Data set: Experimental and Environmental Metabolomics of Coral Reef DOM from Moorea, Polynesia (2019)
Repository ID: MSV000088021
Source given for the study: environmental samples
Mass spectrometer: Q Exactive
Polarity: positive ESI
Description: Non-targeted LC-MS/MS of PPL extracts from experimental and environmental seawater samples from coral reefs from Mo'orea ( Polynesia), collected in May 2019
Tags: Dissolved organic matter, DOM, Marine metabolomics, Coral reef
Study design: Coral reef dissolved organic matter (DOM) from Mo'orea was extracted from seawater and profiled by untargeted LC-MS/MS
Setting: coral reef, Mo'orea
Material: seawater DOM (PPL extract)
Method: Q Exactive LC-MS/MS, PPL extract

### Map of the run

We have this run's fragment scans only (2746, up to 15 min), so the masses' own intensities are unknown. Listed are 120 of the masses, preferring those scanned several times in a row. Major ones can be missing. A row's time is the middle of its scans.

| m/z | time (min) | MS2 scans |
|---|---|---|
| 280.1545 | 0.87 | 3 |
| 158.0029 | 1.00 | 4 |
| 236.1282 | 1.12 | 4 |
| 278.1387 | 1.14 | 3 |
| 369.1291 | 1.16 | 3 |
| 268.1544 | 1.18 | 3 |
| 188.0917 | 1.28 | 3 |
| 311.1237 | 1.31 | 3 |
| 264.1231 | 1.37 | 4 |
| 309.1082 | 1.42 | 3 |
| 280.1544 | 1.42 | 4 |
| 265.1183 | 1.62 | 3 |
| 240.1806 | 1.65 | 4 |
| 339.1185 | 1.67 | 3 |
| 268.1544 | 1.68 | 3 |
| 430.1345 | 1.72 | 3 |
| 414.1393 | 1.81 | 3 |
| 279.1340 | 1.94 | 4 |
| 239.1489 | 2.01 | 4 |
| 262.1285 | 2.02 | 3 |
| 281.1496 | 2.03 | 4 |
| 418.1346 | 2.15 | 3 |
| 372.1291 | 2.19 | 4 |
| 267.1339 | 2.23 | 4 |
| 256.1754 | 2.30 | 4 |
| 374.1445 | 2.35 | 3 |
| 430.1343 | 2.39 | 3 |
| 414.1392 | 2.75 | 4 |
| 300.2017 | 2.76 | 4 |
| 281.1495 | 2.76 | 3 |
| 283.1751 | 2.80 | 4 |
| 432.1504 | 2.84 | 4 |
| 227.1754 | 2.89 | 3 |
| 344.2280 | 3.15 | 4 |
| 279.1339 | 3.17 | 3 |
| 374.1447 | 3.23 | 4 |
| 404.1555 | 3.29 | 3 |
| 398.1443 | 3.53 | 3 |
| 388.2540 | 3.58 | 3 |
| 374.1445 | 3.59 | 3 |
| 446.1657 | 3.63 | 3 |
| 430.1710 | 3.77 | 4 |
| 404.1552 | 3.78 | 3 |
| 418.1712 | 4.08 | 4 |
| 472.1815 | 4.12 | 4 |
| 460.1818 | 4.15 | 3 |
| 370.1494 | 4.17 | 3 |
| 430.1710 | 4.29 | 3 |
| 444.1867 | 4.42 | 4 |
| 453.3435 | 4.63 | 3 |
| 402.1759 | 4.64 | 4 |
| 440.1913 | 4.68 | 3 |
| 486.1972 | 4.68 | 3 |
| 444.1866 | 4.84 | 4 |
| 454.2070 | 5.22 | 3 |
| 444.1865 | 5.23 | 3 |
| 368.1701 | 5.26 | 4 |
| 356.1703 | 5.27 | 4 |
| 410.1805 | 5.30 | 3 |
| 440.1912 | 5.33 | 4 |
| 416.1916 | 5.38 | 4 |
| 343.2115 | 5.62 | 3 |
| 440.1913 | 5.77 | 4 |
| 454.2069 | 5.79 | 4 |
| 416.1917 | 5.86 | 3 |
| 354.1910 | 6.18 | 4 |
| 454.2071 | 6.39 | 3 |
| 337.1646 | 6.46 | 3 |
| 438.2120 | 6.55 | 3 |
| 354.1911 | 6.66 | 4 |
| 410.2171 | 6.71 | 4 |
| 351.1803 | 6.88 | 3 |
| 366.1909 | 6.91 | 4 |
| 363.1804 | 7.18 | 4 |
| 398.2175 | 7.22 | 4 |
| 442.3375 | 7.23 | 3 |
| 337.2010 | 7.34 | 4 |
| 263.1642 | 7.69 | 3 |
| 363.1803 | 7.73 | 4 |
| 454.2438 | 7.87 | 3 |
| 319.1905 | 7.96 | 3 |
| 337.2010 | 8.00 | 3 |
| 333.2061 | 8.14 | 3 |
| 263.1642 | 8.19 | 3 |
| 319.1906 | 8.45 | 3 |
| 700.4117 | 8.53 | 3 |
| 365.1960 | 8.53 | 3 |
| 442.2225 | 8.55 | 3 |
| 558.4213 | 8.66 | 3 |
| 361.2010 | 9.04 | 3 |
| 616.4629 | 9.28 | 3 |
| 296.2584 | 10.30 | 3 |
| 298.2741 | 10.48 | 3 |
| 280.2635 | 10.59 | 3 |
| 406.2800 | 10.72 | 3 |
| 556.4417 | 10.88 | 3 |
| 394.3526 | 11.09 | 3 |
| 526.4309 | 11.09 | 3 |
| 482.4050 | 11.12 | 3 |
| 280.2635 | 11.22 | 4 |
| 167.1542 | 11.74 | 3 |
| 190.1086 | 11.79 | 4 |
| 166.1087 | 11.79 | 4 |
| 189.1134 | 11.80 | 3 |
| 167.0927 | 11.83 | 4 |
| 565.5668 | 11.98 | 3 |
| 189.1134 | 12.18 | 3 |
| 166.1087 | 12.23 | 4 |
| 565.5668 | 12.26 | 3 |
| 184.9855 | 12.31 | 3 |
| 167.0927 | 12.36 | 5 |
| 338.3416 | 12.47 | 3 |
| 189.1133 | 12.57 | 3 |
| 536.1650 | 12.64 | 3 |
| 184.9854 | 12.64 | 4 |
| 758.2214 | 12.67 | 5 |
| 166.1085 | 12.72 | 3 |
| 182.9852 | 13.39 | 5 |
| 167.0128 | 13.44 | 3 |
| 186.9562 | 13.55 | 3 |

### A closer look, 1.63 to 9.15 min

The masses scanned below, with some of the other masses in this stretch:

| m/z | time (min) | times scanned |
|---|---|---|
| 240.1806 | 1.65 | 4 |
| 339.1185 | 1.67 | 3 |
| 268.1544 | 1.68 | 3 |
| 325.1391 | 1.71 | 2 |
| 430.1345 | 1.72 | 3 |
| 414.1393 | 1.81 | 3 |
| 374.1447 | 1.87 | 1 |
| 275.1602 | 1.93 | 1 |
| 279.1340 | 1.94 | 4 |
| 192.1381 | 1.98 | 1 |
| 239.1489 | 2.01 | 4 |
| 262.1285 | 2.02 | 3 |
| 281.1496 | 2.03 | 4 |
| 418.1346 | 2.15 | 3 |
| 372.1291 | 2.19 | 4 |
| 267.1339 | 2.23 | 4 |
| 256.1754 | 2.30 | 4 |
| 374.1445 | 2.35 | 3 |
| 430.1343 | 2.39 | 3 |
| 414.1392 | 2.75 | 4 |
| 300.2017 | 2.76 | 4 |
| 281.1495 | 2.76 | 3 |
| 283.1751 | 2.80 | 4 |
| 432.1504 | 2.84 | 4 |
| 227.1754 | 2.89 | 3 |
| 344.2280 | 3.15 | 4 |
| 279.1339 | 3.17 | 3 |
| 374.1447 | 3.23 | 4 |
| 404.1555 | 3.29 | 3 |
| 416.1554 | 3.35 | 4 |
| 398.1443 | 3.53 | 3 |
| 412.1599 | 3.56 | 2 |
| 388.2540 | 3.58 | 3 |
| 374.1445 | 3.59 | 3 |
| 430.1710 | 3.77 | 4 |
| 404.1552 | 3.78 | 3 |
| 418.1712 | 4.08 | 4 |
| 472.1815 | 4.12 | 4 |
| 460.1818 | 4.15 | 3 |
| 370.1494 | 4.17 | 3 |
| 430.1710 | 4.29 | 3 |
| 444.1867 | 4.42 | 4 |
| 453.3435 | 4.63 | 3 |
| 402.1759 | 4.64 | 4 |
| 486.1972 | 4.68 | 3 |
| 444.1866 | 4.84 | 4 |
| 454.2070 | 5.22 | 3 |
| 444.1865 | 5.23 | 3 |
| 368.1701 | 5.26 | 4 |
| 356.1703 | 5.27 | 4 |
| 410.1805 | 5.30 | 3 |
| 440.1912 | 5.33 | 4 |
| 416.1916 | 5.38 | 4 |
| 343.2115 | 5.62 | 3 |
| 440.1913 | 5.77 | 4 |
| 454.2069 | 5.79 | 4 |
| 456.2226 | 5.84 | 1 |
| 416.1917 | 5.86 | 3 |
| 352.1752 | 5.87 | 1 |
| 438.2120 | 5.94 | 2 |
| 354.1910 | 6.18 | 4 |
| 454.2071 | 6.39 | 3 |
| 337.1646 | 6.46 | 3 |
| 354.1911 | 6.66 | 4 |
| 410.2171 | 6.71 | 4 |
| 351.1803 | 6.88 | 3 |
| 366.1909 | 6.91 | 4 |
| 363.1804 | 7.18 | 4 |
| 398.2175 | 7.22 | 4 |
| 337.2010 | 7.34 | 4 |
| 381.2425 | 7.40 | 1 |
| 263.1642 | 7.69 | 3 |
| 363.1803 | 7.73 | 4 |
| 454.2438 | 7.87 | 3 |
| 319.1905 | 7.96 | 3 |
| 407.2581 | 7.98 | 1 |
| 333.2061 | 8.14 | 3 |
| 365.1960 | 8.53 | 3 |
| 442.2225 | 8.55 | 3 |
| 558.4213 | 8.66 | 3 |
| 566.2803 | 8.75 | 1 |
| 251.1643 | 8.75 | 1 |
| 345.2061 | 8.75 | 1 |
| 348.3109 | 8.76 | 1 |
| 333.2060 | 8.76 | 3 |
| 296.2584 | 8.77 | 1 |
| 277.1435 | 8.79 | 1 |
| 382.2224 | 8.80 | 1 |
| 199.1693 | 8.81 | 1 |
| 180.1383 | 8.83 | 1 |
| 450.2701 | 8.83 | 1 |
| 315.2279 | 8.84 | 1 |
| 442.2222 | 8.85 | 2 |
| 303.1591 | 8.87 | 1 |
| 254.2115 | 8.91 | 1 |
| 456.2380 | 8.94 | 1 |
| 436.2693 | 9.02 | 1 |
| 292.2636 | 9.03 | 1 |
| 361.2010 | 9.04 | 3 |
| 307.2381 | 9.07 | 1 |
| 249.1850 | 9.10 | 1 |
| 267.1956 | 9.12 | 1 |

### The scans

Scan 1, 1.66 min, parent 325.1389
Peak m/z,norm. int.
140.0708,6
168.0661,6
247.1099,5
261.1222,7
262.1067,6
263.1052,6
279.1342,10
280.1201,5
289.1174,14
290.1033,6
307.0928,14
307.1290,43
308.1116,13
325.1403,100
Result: Composition C15H21N2O6+; not identified further.
Peak formulas, by exact mass:
- m/z 140.0708 C7H10NO2+
- m/z 168.0661 C8H10NO3+
- m/z 262.1067 C14H16NO4+
- m/z 279.1342 C14H19N2O4+
- m/z 290.1033 C15H16NO5+
- m/z 307.1290 C15H19N2O5+
- m/z 325.1403 C15H21N2O6+ precursor

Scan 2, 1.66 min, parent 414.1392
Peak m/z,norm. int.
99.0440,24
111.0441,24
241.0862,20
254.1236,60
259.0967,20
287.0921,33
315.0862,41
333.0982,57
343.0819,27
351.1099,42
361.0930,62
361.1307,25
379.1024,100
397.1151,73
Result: Likely formula C18H20O10 ([M+NH4]+, ion C18H24NO10+).
Peak formulas, by exact mass:
- m/z 99.0440 C5H7O2+
- m/z 111.0441 C6H7O2+
- m/z 241.0862 C15H13O3+
- m/z 259.0967 C15H15O4+
- m/z 287.0921 C16H15O5+
- m/z 315.0862 C17H15O6+
- m/z 343.0819 C18H15O7+
- m/z 361.0930 C18H17O8+
- m/z 379.1024 C18H19O9+

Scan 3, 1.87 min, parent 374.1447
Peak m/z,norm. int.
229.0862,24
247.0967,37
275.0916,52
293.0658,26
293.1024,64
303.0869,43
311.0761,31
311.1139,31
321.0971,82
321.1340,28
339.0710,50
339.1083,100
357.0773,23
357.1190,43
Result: Likely formula C16H20O9 ([M+NH4]+, ion C16H24NO9+).
Peak formulas, by exact mass:
- m/z 229.0862 C14H13O3+
- m/z 247.0967 C14H15O4+
- m/z 275.0916 C15H15O5+
- m/z 293.0658 C14H13O7+
- m/z 293.1024 C15H17O6+
- m/z 303.0869 C16H15O6+
- m/z 311.0761 C14H15O8+
- m/z 321.0971 C16H17O7+
- m/z 339.1083 C16H19O8+
- m/z 357.1190 C16H21O9+

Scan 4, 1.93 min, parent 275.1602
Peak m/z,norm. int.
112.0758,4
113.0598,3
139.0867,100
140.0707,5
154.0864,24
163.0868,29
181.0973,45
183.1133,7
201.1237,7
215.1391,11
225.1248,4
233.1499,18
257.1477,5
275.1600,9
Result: Composition C12H23N2O5+; not identified further.
Peak formulas, by exact mass:
- m/z 139.0867 C7H11N2O+
- m/z 140.0707 C7H10NO2+
- m/z 154.0864 C8H12NO2+
- m/z 163.0868 C9H11N2O+
- m/z 181.0973 C9H13N2O2+
- m/z 183.1133 C9H15N2O2+
- m/z 201.1237 C9H17N2O3+
- m/z 215.1391 C10H19N2O3+
- m/z 233.1499 C10H21N2O4+
- m/z 275.1600 C12H23N2O5+ precursor

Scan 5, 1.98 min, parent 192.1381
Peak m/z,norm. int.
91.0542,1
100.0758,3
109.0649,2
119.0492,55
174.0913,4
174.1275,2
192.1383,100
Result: Composition C12H18NO+; not identified further. Likely class: Benzene and substituted derivatives.
Peak formulas, by exact mass:
- m/z 100.0758 C5H10NO+
- m/z 119.0492 C8H7O+
- m/z 192.1383 C12H18NO+ precursor

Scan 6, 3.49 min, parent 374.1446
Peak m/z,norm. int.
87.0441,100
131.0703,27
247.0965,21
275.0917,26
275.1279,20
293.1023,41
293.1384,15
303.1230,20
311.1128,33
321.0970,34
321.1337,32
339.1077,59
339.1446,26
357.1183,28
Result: Likely formula C16H20O9 ([M+NH4]+, ion C16H24NO9+).
Peak formulas, by exact mass:
- m/z 87.0441 C4H7O2+
- m/z 131.0703 C6H11O3+
- m/z 247.0965 C14H15O4+
- m/z 275.0917 C15H15O5+
- m/z 293.1023 C15H17O6+
- m/z 311.1128 C15H19O7+
- m/z 321.0970 C16H17O7+
- m/z 339.1077 C16H19O8+
- m/z 357.1183 C16H21O9+

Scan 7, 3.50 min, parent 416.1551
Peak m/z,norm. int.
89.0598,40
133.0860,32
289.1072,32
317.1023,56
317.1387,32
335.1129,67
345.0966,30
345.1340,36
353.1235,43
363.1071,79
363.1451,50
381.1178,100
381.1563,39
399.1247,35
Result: Likely formula C18H22O10 ([M+NH4]+, ion C18H26NO10+).
Peak formulas, by exact mass:
- m/z 89.0598 C4H9O2+
- m/z 133.0860 C6H13O3+
- m/z 289.1072 C16H17O5+
- m/z 317.1023 C17H17O6+
- m/z 335.1129 C17H19O7+
- m/z 345.0966 C18H17O7+
- m/z 353.1235 C17H21O8+
- m/z 363.1071 C18H19O8+
- m/z 381.1178 C18H21O9+

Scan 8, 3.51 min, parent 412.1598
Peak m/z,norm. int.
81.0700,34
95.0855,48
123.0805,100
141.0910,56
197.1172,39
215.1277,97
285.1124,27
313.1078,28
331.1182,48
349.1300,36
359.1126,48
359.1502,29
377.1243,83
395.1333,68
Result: Composition C19H26NO9+; not identified further.
Peak formulas, by exact mass:
- m/z 81.0700 C6H9+
- m/z 95.0855 C7H11+
- m/z 123.0805 C8H11O+
- m/z 141.0910 C8H13O2+
- m/z 197.1172 C11H17O3+
- m/z 215.1277 C11H19O4+
- m/z 285.1124 C17H17O4+
- m/z 313.1078 C18H17O5+
- m/z 331.1182 C18H19O6+
- m/z 359.1126 C19H19O7+
- m/z 377.1243 C19H21O8+
- m/z 395.1333 C19H23O9+

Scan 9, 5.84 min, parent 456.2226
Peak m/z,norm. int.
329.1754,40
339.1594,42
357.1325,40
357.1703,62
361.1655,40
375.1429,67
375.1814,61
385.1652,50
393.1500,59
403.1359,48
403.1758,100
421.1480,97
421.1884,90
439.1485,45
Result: Likely formula C22H30O9 ([M+NH4]+, ion C22H34NO9+).
Peak formulas, by exact mass:
- m/z 329.1754 C20H25O4+
- m/z 339.1594 C21H23O4+
- m/z 357.1325 C20H21O6+
- m/z 357.1703 C21H25O5+
- m/z 361.1655 C20H25O6+
- m/z 375.1429 C20H23O7+
- m/z 375.1814 C21H27O6+
- m/z 385.1652 C22H25O6+
- m/z 403.1758 C22H27O7+

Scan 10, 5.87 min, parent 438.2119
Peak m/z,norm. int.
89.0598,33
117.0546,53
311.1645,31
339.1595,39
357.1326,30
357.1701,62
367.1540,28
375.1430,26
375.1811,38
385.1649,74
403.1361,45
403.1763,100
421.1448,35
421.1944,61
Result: Likely formula C22H28O8 ([M+NH4]+, ion C22H32NO8+).
Peak formulas, by exact mass:
- m/z 89.0598 C4H9O2+
- m/z 117.0546 C5H9O3+
- m/z 311.1645 C20H23O3+
- m/z 339.1595 C21H23O4+
- m/z 357.1326 C20H21O6+
- m/z 357.1701 C21H25O5+
- m/z 367.1540 C22H23O5+
- m/z 375.1430 C20H23O7+
- m/z 375.1811 C21H27O6+
- m/z 385.1649 C22H25O6+
- m/z 403.1763 C22H27O7+

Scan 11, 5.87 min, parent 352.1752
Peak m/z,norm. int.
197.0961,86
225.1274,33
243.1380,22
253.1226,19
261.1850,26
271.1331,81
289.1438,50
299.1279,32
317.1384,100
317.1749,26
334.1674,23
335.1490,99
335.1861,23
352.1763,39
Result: Composition C18H26NO6+; not identified further.
Peak formulas, by exact mass:
- m/z 225.1274 C16H17O+
- m/z 243.1380 C16H19O2+
- m/z 253.1226 C17H17O2+
- m/z 261.1850 C17H25O2+
- m/z 271.1331 C17H19O3+
- m/z 289.1438 C17H21O4+
- m/z 299.1279 C18H19O4+
- m/z 317.1384 C18H21O5+
- m/z 335.1490 C18H23O6+
- m/z 352.1763 C18H26NO6+ precursor

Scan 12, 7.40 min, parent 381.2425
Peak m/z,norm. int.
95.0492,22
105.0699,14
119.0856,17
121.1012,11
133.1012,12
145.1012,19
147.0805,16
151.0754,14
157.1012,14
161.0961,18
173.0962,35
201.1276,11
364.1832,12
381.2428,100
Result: Composition C25H33O3+; not identified further.
Peak formulas, by exact mass:
- m/z 95.0492 C6H7O+
- m/z 105.0699 C8H9+
- m/z 119.0856 C9H11+
- m/z 121.1012 C9H13+
- m/z 133.1012 C10H13+
- m/z 145.1012 C11H13+
- m/z 147.0805 C10H11O+
- m/z 151.0754 C9H11O2+
- m/z 157.1012 C12H13+
- m/z 161.0961 C11H13O+
- m/z 173.0962 C12H13O+
- m/z 201.1276 C14H17O+
- m/z 381.2428 C25H33O3+ precursor

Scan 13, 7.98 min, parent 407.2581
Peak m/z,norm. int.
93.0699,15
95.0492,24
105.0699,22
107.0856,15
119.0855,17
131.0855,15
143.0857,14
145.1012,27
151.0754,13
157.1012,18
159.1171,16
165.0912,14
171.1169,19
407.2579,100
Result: Tentative composition C27H35O3+.
Peak formulas, by exact mass:
- m/z 93.0699 C7H9+
- m/z 95.0492 C6H7O+
- m/z 105.0699 C8H9+
- m/z 107.0856 C8H11+
- m/z 119.0855 C9H11+
- m/z 131.0855 C10H11+
- m/z 143.0857 C11H11+
- m/z 145.1012 C11H13+
- m/z 151.0754 C9H11O2+
- m/z 157.1012 C12H13+
- m/z 159.1171 C12H15+
- m/z 165.0912 C10H13O2+
- m/z 171.1169 C13H15+
- m/z 407.2579 C27H35O3+ precursor

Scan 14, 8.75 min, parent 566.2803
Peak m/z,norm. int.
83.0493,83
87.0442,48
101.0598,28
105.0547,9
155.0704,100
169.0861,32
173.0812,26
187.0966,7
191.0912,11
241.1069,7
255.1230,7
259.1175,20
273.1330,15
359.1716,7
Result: Likely formula C25H40O13 ([M+NH4]+, ion C25H44NO13+). Likely class: Carboxylic acids and derivatives.
Peak formulas, by exact mass:
- m/z 83.0493 C5H7O+
- m/z 87.0442 C4H7O2+
- m/z 101.0598 C5H9O2+
- m/z 105.0547 C4H9O3+
- m/z 155.0704 C8H11O3+
- m/z 169.0861 C9H13O3+
- m/z 173.0812 C8H13O4+
- m/z 187.0966 C9H15O4+
- m/z 191.0912 C8H15O5+
- m/z 241.1069 C12H17O5+
- m/z 255.1230 C13H19O5+
- m/z 259.1175 C12H19O6+
- m/z 273.1330 C13H21O6+

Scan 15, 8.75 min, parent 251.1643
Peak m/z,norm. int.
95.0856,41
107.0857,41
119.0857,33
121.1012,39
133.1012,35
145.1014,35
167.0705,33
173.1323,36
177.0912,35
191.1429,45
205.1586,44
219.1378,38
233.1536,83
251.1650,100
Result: Composition C15H23O3+; not identified further.
Peak formulas, by exact mass:
- m/z 95.0856 C7H11+
- m/z 107.0857 C8H11+
- m/z 119.0857 C9H11+
- m/z 121.1012 C9H13+
- m/z 133.1012 C10H13+
- m/z 145.1014 C11H13+
- m/z 167.0705 C9H11O3+
- m/z 173.1323 C13H17+
- m/z 177.0912 C11H13O2+
- m/z 191.1429 C13H19O+
- m/z 205.1586 C14H21O+
- m/z 219.1378 C14H19O2+
- m/z 233.1536 C15H21O2+
- m/z 251.1650 C15H23O3+ precursor

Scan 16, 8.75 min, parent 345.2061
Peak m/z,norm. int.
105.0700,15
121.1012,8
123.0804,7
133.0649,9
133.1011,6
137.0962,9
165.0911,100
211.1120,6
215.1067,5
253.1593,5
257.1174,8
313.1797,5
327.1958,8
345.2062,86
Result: Composition C21H29O4+; not identified further.
Peak formulas, by exact mass:
- m/z 105.0700 C8H9+
- m/z 121.1012 C9H13+
- m/z 123.0804 C8H11O+
- m/z 133.0649 C9H9O+
- m/z 133.1011 C10H13+
- m/z 137.0962 C9H13O+
- m/z 165.0911 C10H13O2+
- m/z 211.1120 C15H15O+
- m/z 215.1067 C14H15O2+
- m/z 253.1593 C18H21O+
- m/z 257.1174 C16H17O3+
- m/z 313.1797 C20H25O3+
- m/z 327.1958 C21H27O3+
- m/z 345.2062 C21H29O4+ precursor

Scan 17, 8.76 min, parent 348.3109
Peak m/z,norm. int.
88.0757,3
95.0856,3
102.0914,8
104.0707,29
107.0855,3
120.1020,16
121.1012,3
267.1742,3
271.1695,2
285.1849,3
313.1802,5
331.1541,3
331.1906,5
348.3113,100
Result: Likely formula C19H42NO4 ([M]+, ion C19H42NO4+).
Peak formulas, by exact mass:
- m/z 88.0757 C4H10NO+
- m/z 95.0856 C7H11+
- m/z 102.0914 C5H12NO+
- m/z 104.0707 C4H10NO2+
- m/z 107.0855 C8H11+
- m/z 120.1020 C5H14NO2+
- m/z 121.1012 C9H13+
- m/z 348.3113 C19H42NO4+ precursor

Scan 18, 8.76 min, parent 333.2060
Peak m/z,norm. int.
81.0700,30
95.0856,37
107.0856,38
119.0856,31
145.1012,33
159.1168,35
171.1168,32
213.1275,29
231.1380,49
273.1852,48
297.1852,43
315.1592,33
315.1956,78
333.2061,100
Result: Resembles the [M+H-H2O]+ spectrum of 7-hydroxy-10-(hydroxymethyl)-4,8,11,15-tetramethylbicyclo[11.2.0]pentadeca-4,8,14-trien-6-one (CC1=CC(=O)C(O)C(C)=CC(CO)C(C)CC2C=C(C)C2CC1, m/z 301.2162); the precursor differs by +O2. 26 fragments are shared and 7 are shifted. Ion formula C20H29O4+. Treat the relationship as a lead only.
Peak formulas, by exact mass:
- m/z 81.0700 C6H9+
- m/z 95.0856 C7H11+
- m/z 107.0856 C8H11+
- m/z 119.0856 C9H11+
- m/z 145.1012 C11H13+
- m/z 159.1168 C12H15+
- m/z 171.1168 C13H15+
- m/z 213.1275 C15H17O+
- m/z 231.1380 C15H19O2+
- m/z 297.1852 C20H25O2+
- m/z 315.1956 C20H27O3+
- m/z 333.2061 C20H29O4+ precursor

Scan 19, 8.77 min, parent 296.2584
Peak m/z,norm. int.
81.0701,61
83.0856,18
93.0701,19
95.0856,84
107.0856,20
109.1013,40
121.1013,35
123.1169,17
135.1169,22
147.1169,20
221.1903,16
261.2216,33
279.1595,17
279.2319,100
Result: Composition C18H34NO2+; not identified further.
Peak formulas, by exact mass:
- m/z 81.0701 C6H9+
- m/z 83.0856 C6H11+
- m/z 93.0701 C7H9+
- m/z 95.0856 C7H11+
- m/z 107.0856 C8H11+
- m/z 109.1013 C8H13+
- m/z 121.1013 C9H13+
- m/z 123.1169 C9H15+
- m/z 135.1169 C10H15+
- m/z 147.1169 C11H15+
- m/z 221.1903 C15H25O+
- m/z 261.2216 C18H29O+
- m/z 279.2319 C18H31O2+

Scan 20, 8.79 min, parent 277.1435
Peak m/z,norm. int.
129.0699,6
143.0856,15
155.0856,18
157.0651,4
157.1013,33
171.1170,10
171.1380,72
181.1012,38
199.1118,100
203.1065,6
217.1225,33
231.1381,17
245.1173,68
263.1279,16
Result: Composition C16H21O4+; not identified further.
Peak formulas, by exact mass:
- m/z 129.0699 C10H9+
- m/z 143.0856 C11H11+
- m/z 155.0856 C12H11+
- m/z 157.0651 C11H9O+
- m/z 157.1013 C12H13+
- m/z 171.1170 C13H15+
- m/z 181.1012 C14H13+
- m/z 199.1118 C14H15O+
- m/z 203.1065 C13H15O2+
- m/z 217.1225 C14H17O2+
- m/z 231.1381 C15H19O2+
- m/z 245.1173 C15H17O3+
- m/z 263.1279 C15H19O4+

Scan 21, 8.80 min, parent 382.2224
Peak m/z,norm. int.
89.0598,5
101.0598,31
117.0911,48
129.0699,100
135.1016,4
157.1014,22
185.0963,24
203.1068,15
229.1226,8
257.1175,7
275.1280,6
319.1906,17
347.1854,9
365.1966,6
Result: Likely formula C20H28O6 ([M+NH4]+, ion C20H32NO6+).
Peak formulas, by exact mass:
- m/z 89.0598 C4H9O2+
- m/z 101.0598 C5H9O2+
- m/z 117.0911 C6H13O2+
- m/z 129.0699 C10H9+
- m/z 135.1016 C6H15O3+
- m/z 157.1014 C12H13+
- m/z 185.0963 C13H13O+
- m/z 203.1068 C13H15O2+
- m/z 319.1906 C19H27O4+
- m/z 347.1854 C20H27O5+
- m/z 365.1966 C20H29O6+

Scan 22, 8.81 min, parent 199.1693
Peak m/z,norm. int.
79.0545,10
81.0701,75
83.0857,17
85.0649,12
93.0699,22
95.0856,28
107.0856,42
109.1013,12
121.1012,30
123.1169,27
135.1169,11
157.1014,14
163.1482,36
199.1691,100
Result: Composition C12H23O2+; not identified further.
Peak formulas, by exact mass:
- m/z 79.0545 C6H7+
- m/z 81.0701 C6H9+
- m/z 83.0857 C6H11+
- m/z 85.0649 C5H9O+
- m/z 93.0699 C7H9+
- m/z 95.0856 C7H11+
- m/z 107.0856 C8H11+
- m/z 109.1013 C8H13+
- m/z 121.1012 C9H13+
- m/z 123.1169 C9H15+
- m/z 135.1169 C10H15+
- m/z 163.1482 C12H19+
- m/z 199.1691 C12H23O2+ precursor

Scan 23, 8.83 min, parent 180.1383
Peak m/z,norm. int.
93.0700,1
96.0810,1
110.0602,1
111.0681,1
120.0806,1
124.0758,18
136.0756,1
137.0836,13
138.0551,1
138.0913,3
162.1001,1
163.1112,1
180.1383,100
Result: Composition C11H18NO+; not identified further.
Peak formulas, by exact mass:
- m/z 110.0602 C6H8NO+
- m/z 124.0758 C7H10NO+
- m/z 136.0756 C8H10NO+
- m/z 137.0836 C8H11NO+•
- m/z 138.0913 C8H12NO+
- m/z 180.1383 C11H18NO+ precursor

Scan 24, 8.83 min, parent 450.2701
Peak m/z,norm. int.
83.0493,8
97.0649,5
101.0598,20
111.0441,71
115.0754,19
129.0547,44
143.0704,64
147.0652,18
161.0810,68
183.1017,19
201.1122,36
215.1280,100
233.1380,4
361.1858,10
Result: Likely formula C21H36O9 ([M+NH4]+, ion C21H40NO9+).
Peak formulas, by exact mass:
- m/z 83.0493 C5H7O+
- m/z 97.0649 C6H9O+
- m/z 101.0598 C5H9O2+
- m/z 111.0441 C6H7O2+
- m/z 115.0754 C6H11O2+
- m/z 129.0547 C6H9O3+
- m/z 143.0704 C7H11O3+
- m/z 147.0652 C6H11O4+
- m/z 161.0810 C7H13O4+
- m/z 183.1017 C10H15O3+
- m/z 201.1122 C10H17O4+
- m/z 215.1280 C11H19O4+
- m/z 233.1380 C11H21O5+
- m/z 361.1858 C17H29O8+

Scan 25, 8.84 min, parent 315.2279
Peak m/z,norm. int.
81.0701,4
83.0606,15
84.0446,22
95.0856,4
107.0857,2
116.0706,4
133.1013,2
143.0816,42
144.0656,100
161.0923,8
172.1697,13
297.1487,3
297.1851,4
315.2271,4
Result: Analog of Gln-C10:0 (CCCCCCCCCC(=O)NC(CCC(N)=O)C(=O)O); mass difference +14.0157, +CH2. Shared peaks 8, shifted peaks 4. Likely C16H30N2O4, observed as [M+H]+. Reads as one more CH2 (methylated form or homolog). The link is tentative.
Peak formulas, by exact mass:
- m/z 81.0701 C6H9+
- m/z 83.0606 C4H7N2+
- m/z 84.0446 C4H6NO+
- m/z 95.0856 C7H11+
- m/z 116.0706 C5H10NO2+
- m/z 143.0816 C6H11N2O2+
- m/z 144.0656 C6H10NO3+
- m/z 161.0923 C6H13N2O3+
- m/z 172.1697 C10H22NO+
- m/z 315.2271 C16H31N2O4+ precursor

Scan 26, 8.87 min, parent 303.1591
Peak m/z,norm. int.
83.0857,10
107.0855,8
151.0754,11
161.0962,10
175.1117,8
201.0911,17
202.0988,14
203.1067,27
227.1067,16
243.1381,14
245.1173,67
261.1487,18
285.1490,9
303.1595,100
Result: Composition C18H23O4+; not identified further.
Peak formulas, by exact mass:
- m/z 83.0857 C6H11+
- m/z 107.0855 C8H11+
- m/z 151.0754 C9H11O2+
- m/z 161.0962 C11H13O+
- m/z 175.1117 C12H15O+
- m/z 201.0911 C13H13O2+
- m/z 202.0988 C13H14O2+•
- m/z 203.1067 C13H15O2+
- m/z 227.1067 C15H15O2+
- m/z 243.1381 C16H19O2+
- m/z 245.1173 C15H17O3+
- m/z 261.1487 C16H21O3+
- m/z 285.1490 C18H21O3+
- m/z 303.1595 C18H23O4+ precursor

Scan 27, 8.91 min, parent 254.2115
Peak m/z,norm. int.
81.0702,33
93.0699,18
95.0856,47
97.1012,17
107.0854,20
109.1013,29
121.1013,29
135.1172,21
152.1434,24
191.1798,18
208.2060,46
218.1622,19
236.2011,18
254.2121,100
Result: Composition C15H28NO2+; not identified further.
Peak formulas, by exact mass:
- m/z 81.0702 C6H9+
- m/z 93.0699 C7H9+
- m/z 95.0856 C7H11+
- m/z 97.1012 C7H13+
- m/z 107.0854 C8H11+
- m/z 109.1013 C8H13+
- m/z 121.1013 C9H13+
- m/z 135.1172 C10H15+
- m/z 152.1434 C10H18N+
- m/z 191.1798 C14H23+
- m/z 208.2060 C14H26N+
- m/z 236.2011 C15H26NO+
- m/z 254.2121 C15H28NO2+ precursor

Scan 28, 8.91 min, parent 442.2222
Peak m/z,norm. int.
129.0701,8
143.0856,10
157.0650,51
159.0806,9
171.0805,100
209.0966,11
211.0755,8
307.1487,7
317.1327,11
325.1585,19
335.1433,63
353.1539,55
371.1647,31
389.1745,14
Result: Likely formula C25H28O6 ([M+NH4]+, ion C25H32NO6+).
Peak formulas, by exact mass:
- m/z 129.0701 C10H9+
- m/z 143.0856 C11H11+
- m/z 157.0650 C11H9O+
- m/z 159.0806 C11H11O+
- m/z 171.0805 C12H11O+
- m/z 209.0966 C15H13O+
- m/z 211.0755 C14H11O2+
- m/z 307.1487 C24H19+
- m/z 325.1585 C24H21O+
- m/z 353.1539 C25H21O2+
- m/z 371.1647 C25H23O3+
- m/z 389.1745 C25H25O4+

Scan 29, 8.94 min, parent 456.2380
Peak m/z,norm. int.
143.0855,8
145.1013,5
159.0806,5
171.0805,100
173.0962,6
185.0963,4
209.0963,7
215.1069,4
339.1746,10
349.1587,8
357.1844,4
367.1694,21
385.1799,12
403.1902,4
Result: Likely formula C26H30O6 ([M+NH4]+, ion C26H34NO6+).
Peak formulas, by exact mass:
- m/z 143.0855 C11H11+
- m/z 145.1013 C11H13+
- m/z 159.0806 C11H11O+
- m/z 171.0805 C12H11O+
- m/z 173.0962 C12H13O+
- m/z 209.0963 C15H13O+
- m/z 215.1069 C14H15O2+
- m/z 339.1746 C25H23O+
- m/z 357.1844 C25H25O2+
- m/z 367.1694 C26H23O2+
- m/z 385.1799 C26H25O3+
- m/z 403.1902 C26H27O4+

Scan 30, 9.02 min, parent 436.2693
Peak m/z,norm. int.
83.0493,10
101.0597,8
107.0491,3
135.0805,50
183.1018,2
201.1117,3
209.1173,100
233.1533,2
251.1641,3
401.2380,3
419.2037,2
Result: Likely formula C24H34O6 ([M+NH4]+, ion C24H38NO6+). Likely class: Benzene and substituted derivatives.
Possible structures for C24H34O6 [M+NH4]+ (probability):
- 47% CC(C)OCC(O)COc1ccc(C(C)(C)c2ccc(OCC(O)CO)cc2)cc1
- 53% other
Peak formulas, by exact mass:
- m/z 83.0493 C5H7O+
- m/z 101.0597 C5H9O2+
- m/z 135.0805 C9H11O+
- m/z 209.1173 C12H17O3+

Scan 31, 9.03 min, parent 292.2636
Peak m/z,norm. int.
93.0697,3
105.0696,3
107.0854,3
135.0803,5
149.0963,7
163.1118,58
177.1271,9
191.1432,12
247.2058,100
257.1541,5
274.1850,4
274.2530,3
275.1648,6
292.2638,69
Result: Composition C19H34NO+; not identified further. Likely class: Benzene and substituted derivatives.
Peak formulas, by exact mass:
- m/z 135.0803 C9H11O+
- m/z 149.0963 C10H13O+
- m/z 163.1118 C11H15O+
- m/z 177.1271 C12H17O+
- m/z 191.1432 C13H19O+
- m/z 247.2058 C17H27O+
- m/z 292.2638 C19H34NO+ precursor

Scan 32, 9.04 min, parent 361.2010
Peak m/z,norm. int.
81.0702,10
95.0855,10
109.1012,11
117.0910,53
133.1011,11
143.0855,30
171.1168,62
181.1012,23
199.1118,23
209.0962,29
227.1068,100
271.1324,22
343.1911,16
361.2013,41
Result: Composition C21H29O5+; not identified further.
Peak formulas, by exact mass:
- m/z 81.0702 C6H9+
- m/z 95.0855 C7H11+
- m/z 109.1012 C8H13+
- m/z 117.0910 C6H13O2+
- m/z 133.1011 C10H13+
- m/z 143.0855 C11H11+
- m/z 171.1168 C13H15+
- m/z 181.1012 C14H13+
- m/z 199.1118 C14H15O+
- m/z 227.1068 C15H15O2+
- m/z 271.1324 C17H19O3+
- m/z 343.1911 C21H27O4+
- m/z 361.2013 C21H29O5+ precursor

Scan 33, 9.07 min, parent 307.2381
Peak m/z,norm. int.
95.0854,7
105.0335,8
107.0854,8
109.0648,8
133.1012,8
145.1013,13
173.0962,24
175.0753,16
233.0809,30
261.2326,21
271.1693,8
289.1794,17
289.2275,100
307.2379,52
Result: Composition C18H31N2O2+; not identified further.
Peak formulas, by exact mass:
- m/z 95.0854 C7H11+
- m/z 105.0335 C7H5O+
- m/z 107.0854 C8H11+
- m/z 109.0648 C7H9O+
- m/z 133.1012 C10H13+
- m/z 145.1013 C11H13+
- m/z 261.2326 C17H29N2+
- m/z 289.2275 C18H29N2O+
- m/z 307.2379 C18H31N2O2+ precursor

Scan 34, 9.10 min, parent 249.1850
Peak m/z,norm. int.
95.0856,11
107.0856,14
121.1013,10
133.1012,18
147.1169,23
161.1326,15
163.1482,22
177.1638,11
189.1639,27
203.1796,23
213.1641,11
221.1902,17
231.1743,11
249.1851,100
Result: Composition C16H25O2+; not identified further.
Peak formulas, by exact mass:
- m/z 95.0856 C7H11+
- m/z 107.0856 C8H11+
- m/z 121.1013 C9H13+
- m/z 133.1012 C10H13+
- m/z 147.1169 C11H15+
- m/z 161.1326 C12H17+
- m/z 163.1482 C12H19+
- m/z 177.1638 C13H21+
- m/z 189.1639 C14H21+
- m/z 203.1796 C15H23+
- m/z 213.1641 C16H21+
- m/z 221.1902 C15H25O+
- m/z 231.1743 C16H23O+
- m/z 249.1851 C16H25O2+ precursor

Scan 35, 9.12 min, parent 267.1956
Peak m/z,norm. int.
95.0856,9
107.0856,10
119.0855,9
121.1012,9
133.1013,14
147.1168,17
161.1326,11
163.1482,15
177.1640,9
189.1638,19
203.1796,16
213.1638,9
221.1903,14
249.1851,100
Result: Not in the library, but it fragments like b-Caryophyllene oxide (C=C1CCC2OC2(C)CCC2C1CC2(C)C) offset by +46.0055 = +CH2O2. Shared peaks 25, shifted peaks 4. Formula C16H26O3, [M+H]+. The link is tentative.
Peak formulas, by exact mass:
- m/z 95.0856 C7H11+
- m/z 107.0856 C8H11+
- m/z 119.0855 C9H11+
- m/z 121.1012 C9H13+
- m/z 133.1013 C10H13+
- m/z 147.1168 C11H15+
- m/z 161.1326 C12H17+
- m/z 163.1482 C12H19+
- m/z 177.1640 C13H21+
- m/z 203.1796 C15H23+
- m/z 221.1903 C15H25O+
- m/z 249.1851 C16H25O2+

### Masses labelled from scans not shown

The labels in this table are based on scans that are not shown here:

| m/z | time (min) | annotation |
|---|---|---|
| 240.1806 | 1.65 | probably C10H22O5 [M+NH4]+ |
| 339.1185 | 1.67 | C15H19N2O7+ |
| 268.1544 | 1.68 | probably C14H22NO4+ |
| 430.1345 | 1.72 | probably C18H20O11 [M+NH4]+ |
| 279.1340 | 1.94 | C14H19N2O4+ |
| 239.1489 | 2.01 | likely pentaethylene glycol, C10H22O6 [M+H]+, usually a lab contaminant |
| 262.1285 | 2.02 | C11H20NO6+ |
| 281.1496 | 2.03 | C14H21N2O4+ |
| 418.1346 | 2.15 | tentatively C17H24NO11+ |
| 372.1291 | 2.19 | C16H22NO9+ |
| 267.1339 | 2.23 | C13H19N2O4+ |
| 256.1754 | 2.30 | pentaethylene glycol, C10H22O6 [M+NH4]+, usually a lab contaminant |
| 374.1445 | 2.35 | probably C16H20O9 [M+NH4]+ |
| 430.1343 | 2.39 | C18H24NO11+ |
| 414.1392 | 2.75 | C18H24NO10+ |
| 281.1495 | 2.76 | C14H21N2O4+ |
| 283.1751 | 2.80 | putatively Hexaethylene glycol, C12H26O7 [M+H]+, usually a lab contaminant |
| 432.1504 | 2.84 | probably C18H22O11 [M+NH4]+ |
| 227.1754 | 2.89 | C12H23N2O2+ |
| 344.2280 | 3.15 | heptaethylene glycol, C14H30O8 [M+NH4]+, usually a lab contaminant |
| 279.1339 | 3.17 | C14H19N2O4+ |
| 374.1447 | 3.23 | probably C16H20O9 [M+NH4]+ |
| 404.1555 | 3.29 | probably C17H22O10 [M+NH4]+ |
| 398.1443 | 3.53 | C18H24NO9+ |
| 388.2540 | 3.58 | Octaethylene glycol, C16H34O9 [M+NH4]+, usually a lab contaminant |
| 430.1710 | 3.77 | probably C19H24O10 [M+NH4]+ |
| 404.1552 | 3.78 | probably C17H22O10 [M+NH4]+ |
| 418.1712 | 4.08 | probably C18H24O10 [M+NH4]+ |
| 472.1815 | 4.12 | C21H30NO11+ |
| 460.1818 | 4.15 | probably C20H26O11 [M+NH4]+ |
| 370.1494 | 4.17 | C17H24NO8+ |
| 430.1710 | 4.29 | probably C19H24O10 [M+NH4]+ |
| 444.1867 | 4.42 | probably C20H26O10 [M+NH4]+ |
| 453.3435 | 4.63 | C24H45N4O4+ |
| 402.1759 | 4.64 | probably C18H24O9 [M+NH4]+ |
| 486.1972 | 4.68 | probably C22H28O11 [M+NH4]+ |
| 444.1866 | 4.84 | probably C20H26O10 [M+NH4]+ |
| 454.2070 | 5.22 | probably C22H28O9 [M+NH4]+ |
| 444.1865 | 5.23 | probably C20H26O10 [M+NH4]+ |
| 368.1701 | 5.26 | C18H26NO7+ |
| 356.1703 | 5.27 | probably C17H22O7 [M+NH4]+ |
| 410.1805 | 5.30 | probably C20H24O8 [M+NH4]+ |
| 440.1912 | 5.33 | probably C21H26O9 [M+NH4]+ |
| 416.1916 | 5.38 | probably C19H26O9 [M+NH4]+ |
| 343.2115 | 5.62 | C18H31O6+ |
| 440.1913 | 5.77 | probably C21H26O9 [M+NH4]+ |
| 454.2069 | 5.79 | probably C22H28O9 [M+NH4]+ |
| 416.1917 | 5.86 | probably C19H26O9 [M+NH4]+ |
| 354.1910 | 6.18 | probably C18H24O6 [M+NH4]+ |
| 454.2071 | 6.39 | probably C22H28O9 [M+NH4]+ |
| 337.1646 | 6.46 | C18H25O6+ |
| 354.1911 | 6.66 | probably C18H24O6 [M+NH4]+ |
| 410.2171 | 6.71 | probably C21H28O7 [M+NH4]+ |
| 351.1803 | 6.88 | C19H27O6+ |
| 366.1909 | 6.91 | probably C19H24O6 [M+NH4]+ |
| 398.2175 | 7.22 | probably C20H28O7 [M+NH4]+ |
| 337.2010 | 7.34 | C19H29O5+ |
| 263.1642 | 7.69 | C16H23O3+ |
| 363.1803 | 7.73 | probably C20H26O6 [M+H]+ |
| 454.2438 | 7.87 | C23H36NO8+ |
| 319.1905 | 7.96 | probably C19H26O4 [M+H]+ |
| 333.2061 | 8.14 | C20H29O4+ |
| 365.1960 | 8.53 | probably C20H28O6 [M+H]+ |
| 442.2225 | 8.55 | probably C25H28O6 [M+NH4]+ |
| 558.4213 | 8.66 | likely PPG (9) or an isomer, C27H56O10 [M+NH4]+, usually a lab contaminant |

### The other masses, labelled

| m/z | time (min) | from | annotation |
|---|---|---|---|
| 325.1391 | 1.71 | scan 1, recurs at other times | C15H21N2O6+ (perhaps background, or a peak's tail) |
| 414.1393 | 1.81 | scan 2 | probably C18H20O10 [M+NH4]+ |
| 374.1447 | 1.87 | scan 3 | probably C16H20O9 [M+NH4]+ |
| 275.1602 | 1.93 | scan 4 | C12H23N2O5+ |
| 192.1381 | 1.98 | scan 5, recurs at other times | C12H18NO+ (perhaps background, or a peak's tail) |
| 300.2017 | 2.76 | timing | probably [M+NH4]+ of the molecule that gives 283.1751 (putatively Hexaethylene glycol), usually a lab contaminant |
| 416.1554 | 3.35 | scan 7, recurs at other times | probably C18H22O10 [M+NH4]+ (perhaps background, or a peak's tail) |
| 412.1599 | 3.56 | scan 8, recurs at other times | C19H26NO9+ (perhaps background, or a peak's tail) |
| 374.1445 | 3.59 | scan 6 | probably C16H20O9 [M+NH4]+ |
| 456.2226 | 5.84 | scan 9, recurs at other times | probably C22H30O9 [M+NH4]+ (perhaps background, or a peak's tail) |
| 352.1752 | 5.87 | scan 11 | C18H26NO6+ |
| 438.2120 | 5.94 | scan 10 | probably C22H28O8 [M+NH4]+ |
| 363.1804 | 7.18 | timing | probably [M+H-H2O]+ of the molecule that gives 398.2175 (C20H28O7) |
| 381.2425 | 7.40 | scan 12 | C25H33O3+ |
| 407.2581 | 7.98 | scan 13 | tentatively C27H35O3+ |
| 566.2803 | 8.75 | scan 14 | probably C25H40O13 [M+NH4]+ |
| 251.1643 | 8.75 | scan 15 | C15H23O3+ |
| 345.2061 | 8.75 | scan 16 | C21H29O4+ |
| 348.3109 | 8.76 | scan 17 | probably C19H42NO4 [M]+ |
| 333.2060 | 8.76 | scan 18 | C20H29O4+ |
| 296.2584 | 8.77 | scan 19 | C18H34NO2+ |
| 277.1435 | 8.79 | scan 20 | C16H21O4+ |
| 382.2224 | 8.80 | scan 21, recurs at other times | probably C20H28O6 [M+NH4]+ (perhaps background, or a peak's tail) |
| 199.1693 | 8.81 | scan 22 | C12H23O2+ |
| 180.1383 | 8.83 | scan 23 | C11H18NO+ |
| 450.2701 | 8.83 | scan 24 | probably C21H36O9 [M+NH4]+ |
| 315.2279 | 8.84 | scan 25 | probably C16H30N2O4 [M+H]+ |
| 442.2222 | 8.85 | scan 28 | probably C25H28O6 [M+NH4]+ |
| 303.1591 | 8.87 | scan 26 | C18H23O4+ |
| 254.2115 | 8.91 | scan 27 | C15H28NO2+ |
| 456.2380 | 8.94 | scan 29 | probably C26H30O6 [M+NH4]+ |
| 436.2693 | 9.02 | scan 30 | probably C24H34O6 [M+NH4]+ |
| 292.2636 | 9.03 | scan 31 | C19H34NO+ |
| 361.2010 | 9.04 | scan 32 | C21H29O5+ |
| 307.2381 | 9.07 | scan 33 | C18H31N2O2+ |
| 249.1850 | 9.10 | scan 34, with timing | probably [M+H-H2O]+ of the molecule that gives 267.1956 (C16H26O3) |
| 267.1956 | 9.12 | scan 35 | probably C16H26O3 [M+H]+ |

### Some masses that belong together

- At 2.80 min, 2 masses probably come from one molecule, putatively Hexaethylene glycol (C12H26O7), usually a lab contaminant: 283.1751 [M+H]+ and 300.2017 [M+NH4]+.
- At 7.22 min, 2 masses probably come from one molecule, C20H28O7: 398.2175 [M+NH4]+ and 363.1804 [M+H-H2O]+.
- At 9.12 min, 2 masses probably come from one molecule, C16H26O3: 267.1956 [M+H]+ and 249.1850 [M+H-H2O]+.